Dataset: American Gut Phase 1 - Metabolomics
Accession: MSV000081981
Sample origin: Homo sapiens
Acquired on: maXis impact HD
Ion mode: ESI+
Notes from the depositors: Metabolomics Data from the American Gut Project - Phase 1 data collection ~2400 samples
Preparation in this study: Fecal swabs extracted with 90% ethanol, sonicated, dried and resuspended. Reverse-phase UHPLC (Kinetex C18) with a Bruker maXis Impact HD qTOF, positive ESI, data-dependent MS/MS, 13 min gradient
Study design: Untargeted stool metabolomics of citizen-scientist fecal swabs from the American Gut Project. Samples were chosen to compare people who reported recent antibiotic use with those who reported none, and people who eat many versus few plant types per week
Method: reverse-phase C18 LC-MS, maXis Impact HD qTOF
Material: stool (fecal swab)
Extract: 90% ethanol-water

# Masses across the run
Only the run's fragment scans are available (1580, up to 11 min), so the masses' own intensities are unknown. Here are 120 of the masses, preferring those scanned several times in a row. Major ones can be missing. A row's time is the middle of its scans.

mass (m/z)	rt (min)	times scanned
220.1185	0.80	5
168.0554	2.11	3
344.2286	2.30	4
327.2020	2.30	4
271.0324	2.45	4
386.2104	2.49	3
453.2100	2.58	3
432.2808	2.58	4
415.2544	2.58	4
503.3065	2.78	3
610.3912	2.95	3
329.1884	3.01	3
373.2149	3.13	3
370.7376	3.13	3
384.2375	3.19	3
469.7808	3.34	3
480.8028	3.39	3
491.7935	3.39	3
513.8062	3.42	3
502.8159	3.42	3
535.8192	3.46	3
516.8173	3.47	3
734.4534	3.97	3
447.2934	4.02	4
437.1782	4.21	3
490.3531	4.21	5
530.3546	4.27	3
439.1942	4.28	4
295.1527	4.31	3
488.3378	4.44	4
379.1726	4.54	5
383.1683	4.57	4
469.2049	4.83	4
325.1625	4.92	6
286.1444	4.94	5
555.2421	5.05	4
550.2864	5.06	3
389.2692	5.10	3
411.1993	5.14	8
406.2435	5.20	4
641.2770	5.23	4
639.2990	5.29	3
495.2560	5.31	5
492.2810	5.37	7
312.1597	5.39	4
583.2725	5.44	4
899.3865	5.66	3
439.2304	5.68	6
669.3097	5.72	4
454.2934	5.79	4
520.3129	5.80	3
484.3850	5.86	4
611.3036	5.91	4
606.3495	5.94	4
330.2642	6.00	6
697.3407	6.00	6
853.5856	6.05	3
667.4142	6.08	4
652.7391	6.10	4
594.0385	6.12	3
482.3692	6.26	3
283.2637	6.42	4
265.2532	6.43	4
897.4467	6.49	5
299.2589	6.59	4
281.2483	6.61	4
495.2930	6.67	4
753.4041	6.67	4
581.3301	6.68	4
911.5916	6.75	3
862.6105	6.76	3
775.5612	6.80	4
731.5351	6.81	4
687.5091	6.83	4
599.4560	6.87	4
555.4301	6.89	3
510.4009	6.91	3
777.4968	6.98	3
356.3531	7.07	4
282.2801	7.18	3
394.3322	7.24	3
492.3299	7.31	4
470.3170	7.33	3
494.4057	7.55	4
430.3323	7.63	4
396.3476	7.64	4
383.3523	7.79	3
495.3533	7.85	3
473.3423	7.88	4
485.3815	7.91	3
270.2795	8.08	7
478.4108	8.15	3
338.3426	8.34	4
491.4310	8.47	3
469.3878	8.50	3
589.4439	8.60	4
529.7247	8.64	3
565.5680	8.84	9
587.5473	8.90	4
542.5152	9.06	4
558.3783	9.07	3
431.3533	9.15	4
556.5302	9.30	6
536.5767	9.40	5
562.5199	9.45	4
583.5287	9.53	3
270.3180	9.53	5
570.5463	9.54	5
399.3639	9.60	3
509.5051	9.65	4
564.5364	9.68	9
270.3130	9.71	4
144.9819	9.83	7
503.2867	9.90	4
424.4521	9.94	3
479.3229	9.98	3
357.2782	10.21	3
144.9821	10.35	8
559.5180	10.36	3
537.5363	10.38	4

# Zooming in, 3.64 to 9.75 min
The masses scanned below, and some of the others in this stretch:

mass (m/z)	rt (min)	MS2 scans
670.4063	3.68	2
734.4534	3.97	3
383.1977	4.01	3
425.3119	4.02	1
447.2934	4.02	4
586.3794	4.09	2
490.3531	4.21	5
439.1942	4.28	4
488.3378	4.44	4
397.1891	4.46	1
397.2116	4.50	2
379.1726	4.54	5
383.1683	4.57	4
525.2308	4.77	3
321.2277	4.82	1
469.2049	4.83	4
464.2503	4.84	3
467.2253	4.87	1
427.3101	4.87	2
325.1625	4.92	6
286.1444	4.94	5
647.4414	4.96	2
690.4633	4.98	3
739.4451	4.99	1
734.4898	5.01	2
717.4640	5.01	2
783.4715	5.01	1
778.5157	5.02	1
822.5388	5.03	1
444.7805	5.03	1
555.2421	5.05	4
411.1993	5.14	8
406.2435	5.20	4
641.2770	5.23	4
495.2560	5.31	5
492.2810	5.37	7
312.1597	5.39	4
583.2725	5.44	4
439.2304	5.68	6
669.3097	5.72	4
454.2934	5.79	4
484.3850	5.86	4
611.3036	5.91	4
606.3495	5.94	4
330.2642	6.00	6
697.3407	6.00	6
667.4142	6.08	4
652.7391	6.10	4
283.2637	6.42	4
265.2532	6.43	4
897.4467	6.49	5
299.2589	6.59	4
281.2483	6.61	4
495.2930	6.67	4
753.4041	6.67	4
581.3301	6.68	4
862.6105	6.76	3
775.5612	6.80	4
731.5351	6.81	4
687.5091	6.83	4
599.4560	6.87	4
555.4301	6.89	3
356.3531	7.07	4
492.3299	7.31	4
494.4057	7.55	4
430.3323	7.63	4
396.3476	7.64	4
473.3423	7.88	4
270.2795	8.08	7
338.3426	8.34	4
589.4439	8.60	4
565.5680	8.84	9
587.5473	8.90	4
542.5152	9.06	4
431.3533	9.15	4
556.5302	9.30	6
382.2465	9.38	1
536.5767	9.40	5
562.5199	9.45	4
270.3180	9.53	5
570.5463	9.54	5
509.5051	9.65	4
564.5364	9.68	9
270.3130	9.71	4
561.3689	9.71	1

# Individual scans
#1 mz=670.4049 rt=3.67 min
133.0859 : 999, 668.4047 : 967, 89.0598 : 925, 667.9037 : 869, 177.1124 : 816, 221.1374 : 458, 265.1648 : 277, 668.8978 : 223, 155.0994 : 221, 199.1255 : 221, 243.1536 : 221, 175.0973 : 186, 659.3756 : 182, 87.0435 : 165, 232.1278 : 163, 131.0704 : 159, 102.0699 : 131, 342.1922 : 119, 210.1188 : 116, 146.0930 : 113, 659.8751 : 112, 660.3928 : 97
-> Ion formula probably C31H60NO14+. A better scan would help confirm this.
Peak formulas, by exact mass: 87.0435 = C4H7O2+; 89.0598 = C4H9O2+; 131.0704 = C6H11O3+; 177.1124 = C8H17O4+; 221.1374 = C10H21O5+; 265.1648 = C12H25O6+; 342.1922 = C17H28NO6+

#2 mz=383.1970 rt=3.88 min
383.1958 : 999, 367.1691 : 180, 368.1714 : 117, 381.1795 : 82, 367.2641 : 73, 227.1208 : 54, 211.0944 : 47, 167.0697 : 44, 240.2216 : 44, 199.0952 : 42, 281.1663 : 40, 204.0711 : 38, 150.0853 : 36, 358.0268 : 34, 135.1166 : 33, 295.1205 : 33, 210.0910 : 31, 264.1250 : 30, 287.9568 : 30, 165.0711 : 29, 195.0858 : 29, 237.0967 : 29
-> Ion C22H27N2O4+, likely [M+H]+ of C22H26N2O4; structure open.

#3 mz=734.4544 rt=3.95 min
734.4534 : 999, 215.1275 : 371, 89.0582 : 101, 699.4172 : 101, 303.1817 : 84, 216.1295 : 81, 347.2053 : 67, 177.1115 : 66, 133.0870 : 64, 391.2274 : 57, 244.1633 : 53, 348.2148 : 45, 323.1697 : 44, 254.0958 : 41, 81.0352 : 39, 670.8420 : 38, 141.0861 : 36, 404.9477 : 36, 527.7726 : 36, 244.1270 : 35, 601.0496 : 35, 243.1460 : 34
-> The ion is C33H68NO16+. A better scan would help confirm this.
Peak formulas, by exact mass: 177.1115 = C8H17O4+; 215.1275 = C11H19O4+; 254.0958 = C19H12N+; 303.1817 = C18H25NO3+•; 323.1697 = C14H27O8+; 347.2053 = C17H31O7+; 348.2148 = C20H30NO4+; 391.2274 = C26H31O3+; 699.4172 = C33H63O15+ loss of H2O + NH3; 734.4534 = C33H68NO16+ (precursor)

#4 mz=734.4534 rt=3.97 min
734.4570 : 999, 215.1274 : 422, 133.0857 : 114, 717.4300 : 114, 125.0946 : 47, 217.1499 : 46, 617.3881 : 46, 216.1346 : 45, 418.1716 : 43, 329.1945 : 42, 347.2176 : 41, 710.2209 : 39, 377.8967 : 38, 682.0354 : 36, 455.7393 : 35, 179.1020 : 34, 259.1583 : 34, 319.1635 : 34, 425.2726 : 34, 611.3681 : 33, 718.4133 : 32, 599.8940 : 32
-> Ion C33H68NO16+, likely [M+NH4]+ of C33H64O16; structure open. A better scan would help confirm this.
Ranked candidates for C33H64O16 [M+NH4]+: O=C(O)CCCCCCCC(=O)OCCOCCOCCOCCOCCOCCOCCOCCOCCOCCOCCOCCO (in silico): 16%; not listed: 84%
Peak formulas, by exact mass: 215.1274 = C11H19O4+; 329.1945 = C17H29O6+; 425.2726 = C20H41O9+; 617.3881 = C32H57O11+; 734.4570 = C33H68NO16+ (precursor)

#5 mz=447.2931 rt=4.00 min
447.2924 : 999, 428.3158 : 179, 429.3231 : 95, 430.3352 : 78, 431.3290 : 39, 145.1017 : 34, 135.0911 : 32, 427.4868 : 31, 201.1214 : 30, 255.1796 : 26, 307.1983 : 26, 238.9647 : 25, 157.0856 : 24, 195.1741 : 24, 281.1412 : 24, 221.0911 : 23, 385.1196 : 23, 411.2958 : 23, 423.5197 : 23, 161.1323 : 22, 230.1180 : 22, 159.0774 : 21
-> Ion formula probably C21H44NaO8+. This ion alone may not settle the call.

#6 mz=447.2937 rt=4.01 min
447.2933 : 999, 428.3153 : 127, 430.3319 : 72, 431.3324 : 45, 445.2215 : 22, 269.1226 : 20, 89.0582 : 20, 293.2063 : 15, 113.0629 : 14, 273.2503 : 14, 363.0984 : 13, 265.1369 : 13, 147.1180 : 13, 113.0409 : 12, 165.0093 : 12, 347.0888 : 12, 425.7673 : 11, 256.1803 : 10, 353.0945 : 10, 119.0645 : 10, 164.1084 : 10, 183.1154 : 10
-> Ion formula probably C21H44NaO8+. This ion alone may not settle the call.

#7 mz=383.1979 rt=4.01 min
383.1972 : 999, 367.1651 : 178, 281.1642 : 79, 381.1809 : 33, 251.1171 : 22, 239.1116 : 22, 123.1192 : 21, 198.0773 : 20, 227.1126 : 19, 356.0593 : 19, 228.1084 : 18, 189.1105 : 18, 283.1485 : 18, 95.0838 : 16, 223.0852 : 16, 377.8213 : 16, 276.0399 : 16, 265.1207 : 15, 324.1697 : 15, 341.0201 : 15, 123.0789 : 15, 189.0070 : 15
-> Ion formula probably C22H27N2O4+. A better scan would help confirm this.
Ranked candidates for C22H26N2O4 [M+H]+: Dextofisopam, CCC1C(C)=NN=C(c2ccc(OC)c(OC)c2)c2cc(OC)c(OC)cc21: 22%; not listed: 78%
Peak formulas, by exact mass: 198.0773 = C12H10N2O+•; 223.0852 = C14H11N2O+; 251.1171 = C16H15N2O+; 265.1207 = C18H17O2+; 281.1642 = C18H21N2O+; 367.1651 = C21H23N2O4+ loss of CH4; 383.1972 = C22H27N2O4+ (precursor)

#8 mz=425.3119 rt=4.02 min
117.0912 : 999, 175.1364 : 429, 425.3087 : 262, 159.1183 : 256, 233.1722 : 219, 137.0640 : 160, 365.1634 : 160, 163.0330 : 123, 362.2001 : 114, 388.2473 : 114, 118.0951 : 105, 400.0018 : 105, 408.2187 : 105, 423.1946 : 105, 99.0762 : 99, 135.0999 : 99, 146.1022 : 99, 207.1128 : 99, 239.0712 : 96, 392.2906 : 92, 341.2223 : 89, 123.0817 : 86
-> Likely PPG (7), CC(O)COC(C)COC(C)COC(C)COC(C)COC(C)COC(C)CO (C21H44O8, [M+H]+).

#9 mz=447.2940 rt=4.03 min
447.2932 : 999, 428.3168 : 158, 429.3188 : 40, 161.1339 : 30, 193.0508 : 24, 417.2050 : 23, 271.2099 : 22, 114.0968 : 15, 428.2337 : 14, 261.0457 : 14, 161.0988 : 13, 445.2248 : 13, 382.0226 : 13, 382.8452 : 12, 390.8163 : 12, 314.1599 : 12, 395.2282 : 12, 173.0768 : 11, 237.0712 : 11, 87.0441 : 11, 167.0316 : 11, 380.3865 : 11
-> Appears at about the same time as scan 8, and together they fit one molecule, C21H44O8, as [M+H]+ there and [M+Na]+ here. So this ion is probably C21H44NaO8+.

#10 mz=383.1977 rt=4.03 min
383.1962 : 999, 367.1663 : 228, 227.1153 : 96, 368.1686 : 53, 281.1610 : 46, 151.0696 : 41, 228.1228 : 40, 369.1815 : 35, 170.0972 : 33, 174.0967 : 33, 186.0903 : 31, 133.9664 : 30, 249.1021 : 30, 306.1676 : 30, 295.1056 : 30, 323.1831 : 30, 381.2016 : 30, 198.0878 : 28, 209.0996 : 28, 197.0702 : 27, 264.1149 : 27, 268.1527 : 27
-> Ion C22H27N2O4+, likely [M+H]+ of C22H26N2O4; structure open. A better scan would help confirm this.
Ranked candidates for C22H26N2O4 [M+H]+: Dextofisopam, CCC1C(C)=NN=C(c2ccc(OC)c(OC)c2)c2cc(OC)c(OC)cc21: 22%; not listed: 78%
Peak formulas, by exact mass: 186.0903 = C12H12NO+; 197.0702 = C12H9N2O+; 198.0878 = C10H14O4+•; 227.1153 = C11H17NO4+•; 228.1228 = C11H18NO4+; 249.1021 = C16H13N2O+; 264.1149 = C18H16O2+•; 268.1527 = C14H22NO4+; 281.1610 = C15H23NO4+•; 295.1056 = C17H15N2O3+ loss of C5H12O; 306.1676 = C17H24NO4+ loss of C5H3N; 367.1663 = C21H23N2O4+ loss of CH4; 369.1815 = C21H25N2O4+ loss of CH2; 383.1962 = C22H27N2O4+ (precursor)

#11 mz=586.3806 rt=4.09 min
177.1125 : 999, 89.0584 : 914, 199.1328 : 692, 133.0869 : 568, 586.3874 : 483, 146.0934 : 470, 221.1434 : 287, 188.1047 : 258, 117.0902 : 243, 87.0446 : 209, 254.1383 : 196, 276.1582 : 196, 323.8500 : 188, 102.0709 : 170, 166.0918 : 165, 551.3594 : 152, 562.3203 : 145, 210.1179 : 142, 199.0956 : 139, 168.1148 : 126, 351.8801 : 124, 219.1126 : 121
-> Ion formula probably C27H56NO12+. A better scan would help confirm this.

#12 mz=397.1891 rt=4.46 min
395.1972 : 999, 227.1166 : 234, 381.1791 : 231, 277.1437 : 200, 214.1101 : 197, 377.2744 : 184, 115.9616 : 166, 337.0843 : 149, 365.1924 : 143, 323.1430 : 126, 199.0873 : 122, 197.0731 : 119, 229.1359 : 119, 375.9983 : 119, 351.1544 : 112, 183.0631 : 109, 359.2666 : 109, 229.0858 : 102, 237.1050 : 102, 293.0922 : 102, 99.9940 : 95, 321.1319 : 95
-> Ion formula probably C24H26N2NaO2+.

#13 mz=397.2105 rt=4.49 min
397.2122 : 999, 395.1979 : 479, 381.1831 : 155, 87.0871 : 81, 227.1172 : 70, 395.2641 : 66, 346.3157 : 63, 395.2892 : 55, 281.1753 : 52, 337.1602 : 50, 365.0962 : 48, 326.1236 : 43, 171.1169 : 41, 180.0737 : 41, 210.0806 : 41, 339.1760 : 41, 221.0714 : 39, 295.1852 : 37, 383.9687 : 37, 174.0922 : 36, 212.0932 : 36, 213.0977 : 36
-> Small ions: 171.1169 C13H15+.

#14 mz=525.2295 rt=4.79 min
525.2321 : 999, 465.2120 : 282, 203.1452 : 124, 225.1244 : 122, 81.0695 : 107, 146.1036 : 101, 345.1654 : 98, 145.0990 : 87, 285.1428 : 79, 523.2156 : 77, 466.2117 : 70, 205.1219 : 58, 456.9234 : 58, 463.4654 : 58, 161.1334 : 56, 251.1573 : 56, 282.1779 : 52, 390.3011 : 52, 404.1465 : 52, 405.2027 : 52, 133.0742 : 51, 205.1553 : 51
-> Ion formula probably C24H38NaO11+.

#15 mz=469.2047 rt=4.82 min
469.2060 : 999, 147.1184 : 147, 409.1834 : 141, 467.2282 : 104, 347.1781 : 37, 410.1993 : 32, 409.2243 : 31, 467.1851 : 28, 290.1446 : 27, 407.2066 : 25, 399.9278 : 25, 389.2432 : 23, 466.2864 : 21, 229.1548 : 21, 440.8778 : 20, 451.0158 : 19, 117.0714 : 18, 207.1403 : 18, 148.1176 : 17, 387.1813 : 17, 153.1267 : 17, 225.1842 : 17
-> The ion is C21H34NaO10+. A better scan would help confirm this.

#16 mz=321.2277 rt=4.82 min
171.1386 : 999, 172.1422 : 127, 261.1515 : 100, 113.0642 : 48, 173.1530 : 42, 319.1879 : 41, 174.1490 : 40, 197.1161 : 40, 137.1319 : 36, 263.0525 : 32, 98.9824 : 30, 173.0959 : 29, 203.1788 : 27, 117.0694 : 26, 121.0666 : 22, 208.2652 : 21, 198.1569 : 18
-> Likely 2-[2-[2-(2-hydroxyethoxy)ethoxy]ethoxy]ethyl octanoate, CCCCCCCC(=O)OCCOCCOCCOCCO (C16H32O6, [M+H]+). Class: Fatty Acyls.
Ranked candidates for C16H32O6 [M+H]+: 2-[2-[2-(2-hydroxyethoxy)ethoxy]ethoxy]ethyl octanoate, CCCCCCCC(=O)OCCOCCOCCOCCO: 78%; not listed: 22%
Peak formulas, by exact mass: 171.1386 = C10H19O2+; 173.1530 = C10H21O2+

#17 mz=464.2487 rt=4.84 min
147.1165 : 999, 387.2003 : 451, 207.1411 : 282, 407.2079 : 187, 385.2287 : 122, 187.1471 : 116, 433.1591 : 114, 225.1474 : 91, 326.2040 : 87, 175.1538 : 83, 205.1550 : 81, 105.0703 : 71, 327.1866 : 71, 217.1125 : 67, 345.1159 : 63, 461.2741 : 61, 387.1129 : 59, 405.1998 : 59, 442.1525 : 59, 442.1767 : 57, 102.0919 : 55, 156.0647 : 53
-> Ion formula probably C21H38NO10+.
Ranked candidates for C21H34O10 [M+NH4]+: CC(CO)C1C2=C3CCC(COC4OC(CO)C(O)C(O)C4O)C3(C)C(O)C1OC2O: 12%; not listed: 88%
Peak formulas, by exact mass: 105.0703 = C8H9+; 147.1165 = C11H15+; 156.0647 = C7H10NO3+; 187.1471 = C14H19+; 225.1474 = C13H21O3+; 387.2003 = C19H31O8+ loss of C2H7NO2

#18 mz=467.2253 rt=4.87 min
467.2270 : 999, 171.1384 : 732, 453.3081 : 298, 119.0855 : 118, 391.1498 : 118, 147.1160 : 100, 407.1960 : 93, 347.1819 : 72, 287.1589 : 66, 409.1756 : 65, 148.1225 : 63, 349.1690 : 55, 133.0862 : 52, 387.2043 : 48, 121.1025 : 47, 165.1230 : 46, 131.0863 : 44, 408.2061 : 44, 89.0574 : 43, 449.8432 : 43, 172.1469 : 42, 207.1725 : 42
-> Ion formula probably C22H36NaO9+. A better scan would help confirm this.
Peak formulas, by exact mass: 119.0855 = C9H11+; 147.1160 = C11H15+; 171.1384 = C10H19O2+; 207.1725 = C12H24NaO+; 347.1819 = C18H28NaO5+; 467.2270 = C22H36NaO9+ (precursor)

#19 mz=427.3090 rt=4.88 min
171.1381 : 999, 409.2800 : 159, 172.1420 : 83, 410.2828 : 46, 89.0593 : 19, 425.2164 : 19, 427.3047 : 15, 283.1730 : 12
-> Small ions: 171.1381 C10H19O2+. Candidate ion formulas, none certain: C22H43N4O2S+ 0.26.

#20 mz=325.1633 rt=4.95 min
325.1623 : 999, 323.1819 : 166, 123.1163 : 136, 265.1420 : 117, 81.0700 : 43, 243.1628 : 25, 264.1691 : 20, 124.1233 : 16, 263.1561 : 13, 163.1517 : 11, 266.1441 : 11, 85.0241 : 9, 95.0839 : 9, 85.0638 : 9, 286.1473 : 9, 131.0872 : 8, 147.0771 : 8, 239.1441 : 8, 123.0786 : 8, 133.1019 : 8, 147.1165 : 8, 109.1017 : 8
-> Ion C15H26NaO6+, likely [M+Na]+ of C15H26O6; structure open.
Ranked candidates for C15H26O6 [M+Na]+: 2,2-bis(acetyloxymethyl)heptyl acetate, CCCCCC(COC(C)=O)(COC(C)=O)COC(C)=O: 8%; (3,6-diacetyloxy-2,4-dimethylheptyl) acetate, CC(=O)OCC(C)C(OC(C)=O)C(C)CC(C)OC(C)=O: 8%; not listed: 84%
Peak formulas, by exact mass: 81.0700 = C6H9+; 85.0638 = C5H9O+; 109.1017 = C8H13+; 123.0786 = C6H12NaO+; 123.1163 = C9H15+; 147.0771 = C8H12NaO+; 147.1165 = C11H15+; 325.1623 = C15H26NaO6+ (precursor)

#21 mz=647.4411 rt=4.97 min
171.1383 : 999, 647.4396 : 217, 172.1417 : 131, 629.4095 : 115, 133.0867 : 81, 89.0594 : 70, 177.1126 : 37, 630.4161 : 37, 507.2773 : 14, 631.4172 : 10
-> Small ions: 171.1383 C10H19O2+, 89.0594 C4H9O2+.

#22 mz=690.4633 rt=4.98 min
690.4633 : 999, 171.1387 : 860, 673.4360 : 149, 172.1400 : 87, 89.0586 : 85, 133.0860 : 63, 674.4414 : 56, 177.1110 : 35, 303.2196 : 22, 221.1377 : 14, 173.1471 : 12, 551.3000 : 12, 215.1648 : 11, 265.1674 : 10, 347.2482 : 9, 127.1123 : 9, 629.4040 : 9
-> Likely CCCCCCCC(=O)OCCOCCOCCOCCOCCOCCOCCOCCOCCOCCOCCOCCO (C32H64O14, [M+NH4]+). Class: Fatty Acyls.
Ranked candidates for C32H64O14 [M+NH4]+: CCCCCCCC(=O)OCCOCCOCCOCCOCCOCCOCCOCCOCCOCCOCCOCCO: 78%; not listed: 22%
Peak formulas, by exact mass: 89.0586 = C4H9O2+; 171.1387 = C10H19O2+; 177.1110 = C8H17O4+; 673.4360 = C32H65O14+ loss of NH3; 690.4633 = C32H68NO14+ (precursor)

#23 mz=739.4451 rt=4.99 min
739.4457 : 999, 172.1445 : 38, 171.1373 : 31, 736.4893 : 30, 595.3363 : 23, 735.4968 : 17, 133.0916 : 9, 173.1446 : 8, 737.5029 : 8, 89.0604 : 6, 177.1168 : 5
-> Ion formula probably C34H68NaO15+.

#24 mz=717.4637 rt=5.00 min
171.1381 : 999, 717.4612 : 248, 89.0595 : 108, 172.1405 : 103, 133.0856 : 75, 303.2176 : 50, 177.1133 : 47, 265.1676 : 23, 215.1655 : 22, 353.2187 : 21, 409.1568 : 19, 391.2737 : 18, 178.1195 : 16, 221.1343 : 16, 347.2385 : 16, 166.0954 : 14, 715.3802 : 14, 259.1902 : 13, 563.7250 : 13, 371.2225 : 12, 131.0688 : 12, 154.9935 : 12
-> Likely CCCCCCCC(=O)OCCOCCOCCOCCOCCOCCOCCOCCOCCOCCOCCOCCOCCO (C34H68O15, [M+H]+).
Ranked candidates for C34H68O15 [M+H]+: CCCCCCCC(=O)OCCOCCOCCOCCOCCOCCOCCOCCOCCOCCOCCOCCOCCO: 74%; not listed: 26%
Peak formulas, by exact mass: 89.0595 = C4H9O2+; 171.1381 = C10H19O2+; 303.2176 = C16H31O5+; 717.4612 = C34H69O15+ (precursor)

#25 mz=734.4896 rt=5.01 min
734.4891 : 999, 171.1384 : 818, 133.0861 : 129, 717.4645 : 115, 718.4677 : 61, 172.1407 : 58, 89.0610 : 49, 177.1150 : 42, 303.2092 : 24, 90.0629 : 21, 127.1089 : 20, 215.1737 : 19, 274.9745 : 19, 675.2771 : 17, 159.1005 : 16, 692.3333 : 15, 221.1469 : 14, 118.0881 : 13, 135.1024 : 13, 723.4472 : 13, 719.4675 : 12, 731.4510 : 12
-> Elutes with scan 24, and together they fit one molecule, C34H68O15, as [M+H]+ there and [M+NH4]+ here. Likely CCCCCCCC(=O)OCCOCCOCCOCCOCCOCCOCCOCCOCCOCCOCCOCCOCCO (C34H68O15, [M+NH4]+). Class: Fatty Acyls.
Ranked candidates for C34H68O15 [M+NH4]+: CCCCCCCC(=O)OCCOCCOCCOCCOCCOCCOCCOCCOCCOCCOCCOCCOCCO: 72%; CCCCC(CC)C(=O)OCCOCCOCCOCCOCCOCCOCCOCCOCCOCCOCCOCCOCCO: 4%; not listed: 24%
Peak formulas, by exact mass: 171.1384 = C10H19O2+; 717.4645 = C34H69O15+ loss of NH3; 734.4891 = C34H72NO15+ (precursor)

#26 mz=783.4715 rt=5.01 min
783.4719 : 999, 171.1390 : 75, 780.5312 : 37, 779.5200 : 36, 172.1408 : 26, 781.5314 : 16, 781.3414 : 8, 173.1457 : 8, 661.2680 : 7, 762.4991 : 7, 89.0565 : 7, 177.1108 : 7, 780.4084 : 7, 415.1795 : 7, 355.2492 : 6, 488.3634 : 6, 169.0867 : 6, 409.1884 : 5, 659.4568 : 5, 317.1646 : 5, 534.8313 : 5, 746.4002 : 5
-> Ion C36H72NaO16+, likely [M+Na]+ of C36H72O16; structure open.

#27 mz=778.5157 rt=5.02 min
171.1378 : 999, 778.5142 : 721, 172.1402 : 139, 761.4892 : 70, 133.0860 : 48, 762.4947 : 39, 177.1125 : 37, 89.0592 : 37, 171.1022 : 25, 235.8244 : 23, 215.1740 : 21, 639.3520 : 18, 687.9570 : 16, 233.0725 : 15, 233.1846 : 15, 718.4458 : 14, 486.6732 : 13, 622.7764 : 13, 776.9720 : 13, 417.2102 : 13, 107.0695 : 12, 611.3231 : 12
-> Appears at about the same time as scan 26, and together they fit one molecule, C36H72O16, as [M+Na]+ there and [M+NH4]+ here. Likely CCCCCCCC(=O)OCCOCCOCCOCCOCCOCCOCCOCCOCCOCCOCCOCCOCCOCCO (C36H72O16, [M+NH4]+). Class: Fatty Acyls.
Ranked candidates for C36H72O16 [M+NH4]+: CCCCCCCC(=O)OCCOCCOCCOCCOCCOCCOCCOCCOCCOCCOCCOCCOCCOCCO: 71%; CCCCC(CC)C(=O)OCCOCCOCCOCCOCCOCCOCCOCCOCCOCCOCCOCCOCCOCCO: 4%; not listed: 25%
Peak formulas, by exact mass: 171.1378 = C10H19O2+; 761.4892 = C36H73O16+ loss of NH3; 778.5142 = C36H76NO16+ (precursor)

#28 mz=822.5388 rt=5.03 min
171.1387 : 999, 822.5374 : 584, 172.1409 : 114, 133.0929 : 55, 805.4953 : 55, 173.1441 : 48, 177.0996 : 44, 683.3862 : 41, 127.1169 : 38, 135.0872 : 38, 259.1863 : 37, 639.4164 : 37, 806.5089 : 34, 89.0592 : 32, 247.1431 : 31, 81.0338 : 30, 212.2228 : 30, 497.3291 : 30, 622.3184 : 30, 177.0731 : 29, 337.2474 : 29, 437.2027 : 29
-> [M+NH4]+ of C38H76O17; best candidate, uncertain: CCCCCCCC(=O)OCCOCCOCCOCCOCCOCCOCCOCCOCCOCCOCCOCCOCCOCCOCCO. Class: Fatty Acyls. A better scan would help confirm this.
Ranked candidates for C38H76O17 [M+NH4]+: CCCCCCCC(=O)OCCOCCOCCOCCOCCOCCOCCOCCOCCOCCOCCOCCOCCOCCOCCO: 65%; CCCCC(CC)C(=O)OCCOCCOCCOCCOCCOCCOCCOCCOCCOCCOCCOCCOCCOCCOCCO: 3%; not listed: 32%
Peak formulas, by exact mass: 171.1387 = C10H19O2+

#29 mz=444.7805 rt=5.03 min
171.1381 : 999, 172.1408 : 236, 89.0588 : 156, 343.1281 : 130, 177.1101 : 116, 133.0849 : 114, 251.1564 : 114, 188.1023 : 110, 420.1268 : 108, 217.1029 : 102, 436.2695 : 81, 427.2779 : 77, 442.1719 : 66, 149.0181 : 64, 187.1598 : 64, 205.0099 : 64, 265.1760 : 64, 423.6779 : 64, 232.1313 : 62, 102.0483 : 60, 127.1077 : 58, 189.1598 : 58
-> Small ions: 171.1381 C10H19O2+, 89.0588 C4H9O2+.

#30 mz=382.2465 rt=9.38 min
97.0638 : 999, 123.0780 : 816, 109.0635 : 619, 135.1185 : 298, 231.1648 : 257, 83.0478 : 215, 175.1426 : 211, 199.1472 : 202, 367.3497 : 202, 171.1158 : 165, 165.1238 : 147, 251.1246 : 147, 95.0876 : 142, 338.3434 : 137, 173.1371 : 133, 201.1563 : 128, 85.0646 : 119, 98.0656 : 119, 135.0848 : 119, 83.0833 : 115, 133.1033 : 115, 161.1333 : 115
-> Small ions: 171.1158 C13H15+.

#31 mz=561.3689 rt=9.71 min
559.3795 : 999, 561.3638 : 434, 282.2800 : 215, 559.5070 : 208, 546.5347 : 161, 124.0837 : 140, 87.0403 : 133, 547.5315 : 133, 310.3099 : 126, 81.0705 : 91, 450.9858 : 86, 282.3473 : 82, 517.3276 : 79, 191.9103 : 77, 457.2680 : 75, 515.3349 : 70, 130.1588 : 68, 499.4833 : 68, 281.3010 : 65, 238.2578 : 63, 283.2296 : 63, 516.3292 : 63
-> Small ions: 130.1588 C8H20N+, 81.0705 C6H9+.

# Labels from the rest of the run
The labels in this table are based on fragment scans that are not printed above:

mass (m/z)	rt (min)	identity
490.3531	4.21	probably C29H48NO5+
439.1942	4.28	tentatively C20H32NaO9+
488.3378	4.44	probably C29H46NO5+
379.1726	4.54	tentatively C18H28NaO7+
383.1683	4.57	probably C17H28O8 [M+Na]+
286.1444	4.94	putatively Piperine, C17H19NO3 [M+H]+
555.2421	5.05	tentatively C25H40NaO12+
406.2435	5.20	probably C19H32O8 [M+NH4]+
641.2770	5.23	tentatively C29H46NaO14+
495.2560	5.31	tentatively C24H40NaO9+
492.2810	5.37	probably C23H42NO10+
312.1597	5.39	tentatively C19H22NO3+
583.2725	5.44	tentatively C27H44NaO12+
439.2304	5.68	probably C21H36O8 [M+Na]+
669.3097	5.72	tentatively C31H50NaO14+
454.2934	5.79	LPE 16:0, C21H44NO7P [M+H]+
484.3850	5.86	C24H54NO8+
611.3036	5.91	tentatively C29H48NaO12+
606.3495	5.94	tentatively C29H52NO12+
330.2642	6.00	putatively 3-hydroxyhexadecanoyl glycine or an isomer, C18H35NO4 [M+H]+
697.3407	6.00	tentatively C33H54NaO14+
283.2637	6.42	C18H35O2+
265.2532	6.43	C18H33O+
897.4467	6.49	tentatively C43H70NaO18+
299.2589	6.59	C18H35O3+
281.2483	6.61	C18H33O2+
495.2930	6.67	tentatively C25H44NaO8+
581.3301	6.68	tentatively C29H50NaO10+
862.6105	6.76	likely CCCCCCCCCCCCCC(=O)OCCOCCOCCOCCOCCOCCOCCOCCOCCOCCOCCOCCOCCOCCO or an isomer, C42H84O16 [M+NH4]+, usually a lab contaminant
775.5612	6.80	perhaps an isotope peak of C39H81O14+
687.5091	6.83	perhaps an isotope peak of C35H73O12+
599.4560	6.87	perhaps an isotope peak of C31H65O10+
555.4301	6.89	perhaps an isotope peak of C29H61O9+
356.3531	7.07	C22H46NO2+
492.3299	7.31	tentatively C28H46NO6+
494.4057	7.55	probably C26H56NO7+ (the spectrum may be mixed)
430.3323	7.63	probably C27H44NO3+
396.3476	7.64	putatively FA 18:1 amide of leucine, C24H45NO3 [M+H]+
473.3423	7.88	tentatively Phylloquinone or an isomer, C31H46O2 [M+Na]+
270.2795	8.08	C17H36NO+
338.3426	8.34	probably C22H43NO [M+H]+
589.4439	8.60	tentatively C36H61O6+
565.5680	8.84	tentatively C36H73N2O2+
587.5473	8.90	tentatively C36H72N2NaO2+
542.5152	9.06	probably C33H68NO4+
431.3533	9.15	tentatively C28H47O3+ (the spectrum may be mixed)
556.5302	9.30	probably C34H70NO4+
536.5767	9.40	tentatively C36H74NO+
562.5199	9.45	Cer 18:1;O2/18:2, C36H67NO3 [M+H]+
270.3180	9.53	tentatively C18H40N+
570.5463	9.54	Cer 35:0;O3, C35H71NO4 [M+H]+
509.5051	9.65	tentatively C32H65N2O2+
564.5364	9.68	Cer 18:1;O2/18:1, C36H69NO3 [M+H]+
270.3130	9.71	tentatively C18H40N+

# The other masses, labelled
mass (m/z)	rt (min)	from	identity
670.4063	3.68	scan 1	tentatively C31H60NO14+, in a PEG-type series, so probably a contaminant
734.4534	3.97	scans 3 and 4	probably C33H64O16 [M+NH4]+
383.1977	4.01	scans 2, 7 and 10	probably C22H26N2O4 [M+H]+
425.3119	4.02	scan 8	likely PPG (7), C21H44O8 [M+H]+, usually a lab contaminant
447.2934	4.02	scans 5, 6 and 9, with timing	probably [M+Na]+ of the molecule that gives 425.3119 (likely PPG (7)), usually a lab contaminant
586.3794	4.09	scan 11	tentatively C27H56NO12+
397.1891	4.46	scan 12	tentatively C24H26N2NaO2+
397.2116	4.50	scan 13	not assigned
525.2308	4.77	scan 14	tentatively C24H38NaO11+
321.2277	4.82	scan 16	likely 2-[2-[2-(2-hydroxyethoxy)ethoxy]ethoxy]ethyl octanoate, C16H32O6 [M+H]+, usually a lab contaminant
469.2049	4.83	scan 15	probably C21H34NaO10+
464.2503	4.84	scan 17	tentatively C21H38NO10+
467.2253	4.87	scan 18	tentatively C22H36NaO9+
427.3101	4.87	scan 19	not assigned
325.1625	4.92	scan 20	probably C15H26O6 [M+Na]+
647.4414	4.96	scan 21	not assigned
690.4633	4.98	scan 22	likely CCCCCCCC(=O)OCCOCCOCCOCCOCCOCCOCCOCCOCCOCCOCCOCCO, C32H64O14 [M+NH4]+, usually a lab contaminant
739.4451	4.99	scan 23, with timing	probably [M+Na]+ of the molecule that gives 717.4640 (C34H68O15), usually a lab contaminant
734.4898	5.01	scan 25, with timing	probably [M+NH4]+ of the molecule that gives 717.4640 (C34H68O15), usually a lab contaminant
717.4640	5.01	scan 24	likely CCCCCCCC(=O)OCCOCCOCCOCCOCCOCCOCCOCCOCCOCCOCCOCCOCCO, C34H68O15 [M+H]+, usually a lab contaminant
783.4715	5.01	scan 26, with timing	probably [M+Na]+ of the molecule that gives 778.5157 (C36H72O16), usually a lab contaminant
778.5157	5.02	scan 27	likely CCCCCCCC(=O)OCCOCCOCCOCCOCCOCCOCCOCCOCCOCCOCCOCCOCCOCCO, C36H72O16 [M+NH4]+, usually a lab contaminant
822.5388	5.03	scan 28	tentatively CCCCCCCC(=O)OCCOCCOCCOCCOCCOCCOCCOCCOCCOCCOCCOCCOCCOCCOCCO, C38H76O17 [M+NH4]+, usually a lab contaminant
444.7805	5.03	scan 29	not assigned
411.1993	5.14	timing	probably [M+Na]+ of the molecule that gives 406.2435 (C19H32O8)
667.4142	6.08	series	probably a PEG-type polymer or detergent, one of a series with steps of C2H4O
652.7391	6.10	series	probably a PEG-type polymer or detergent, one of a series with steps of C2H4O
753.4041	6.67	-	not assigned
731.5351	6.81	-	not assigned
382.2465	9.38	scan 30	not assigned
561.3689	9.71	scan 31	not assigned

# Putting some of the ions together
- At 4.02 min, 2 masses probably come from one molecule, likely PPG (7) (C21H44O8), usually a lab contaminant: 425.3119 [M+H]+ and 447.2934 [M+Na]+.
- At 5.01 min, 3 masses probably come from one molecule, likely CCCCCCCC(=O)OCCOCCOCCOCCOCCOCCOCCOCCOCCOCCOCCOCCOCCO (C34H68O15), usually a lab contaminant: 717.4640 [M+H]+, 739.4451 [M+Na]+ and 734.4898 [M+NH4]+.
- At 5.02 min, 2 masses probably come from one molecule, likely CCCCCCCC(=O)OCCOCCOCCOCCOCCOCCOCCOCCOCCOCCOCCOCCOCCOCCO (C36H72O16), usually a lab contaminant: 778.5157 [M+NH4]+ and 783.4715 [M+Na]+.
- At 5.20 min, 2 masses probably come from one molecule, C19H32O8: 406.2435 [M+NH4]+ and 411.1993 [M+Na]+.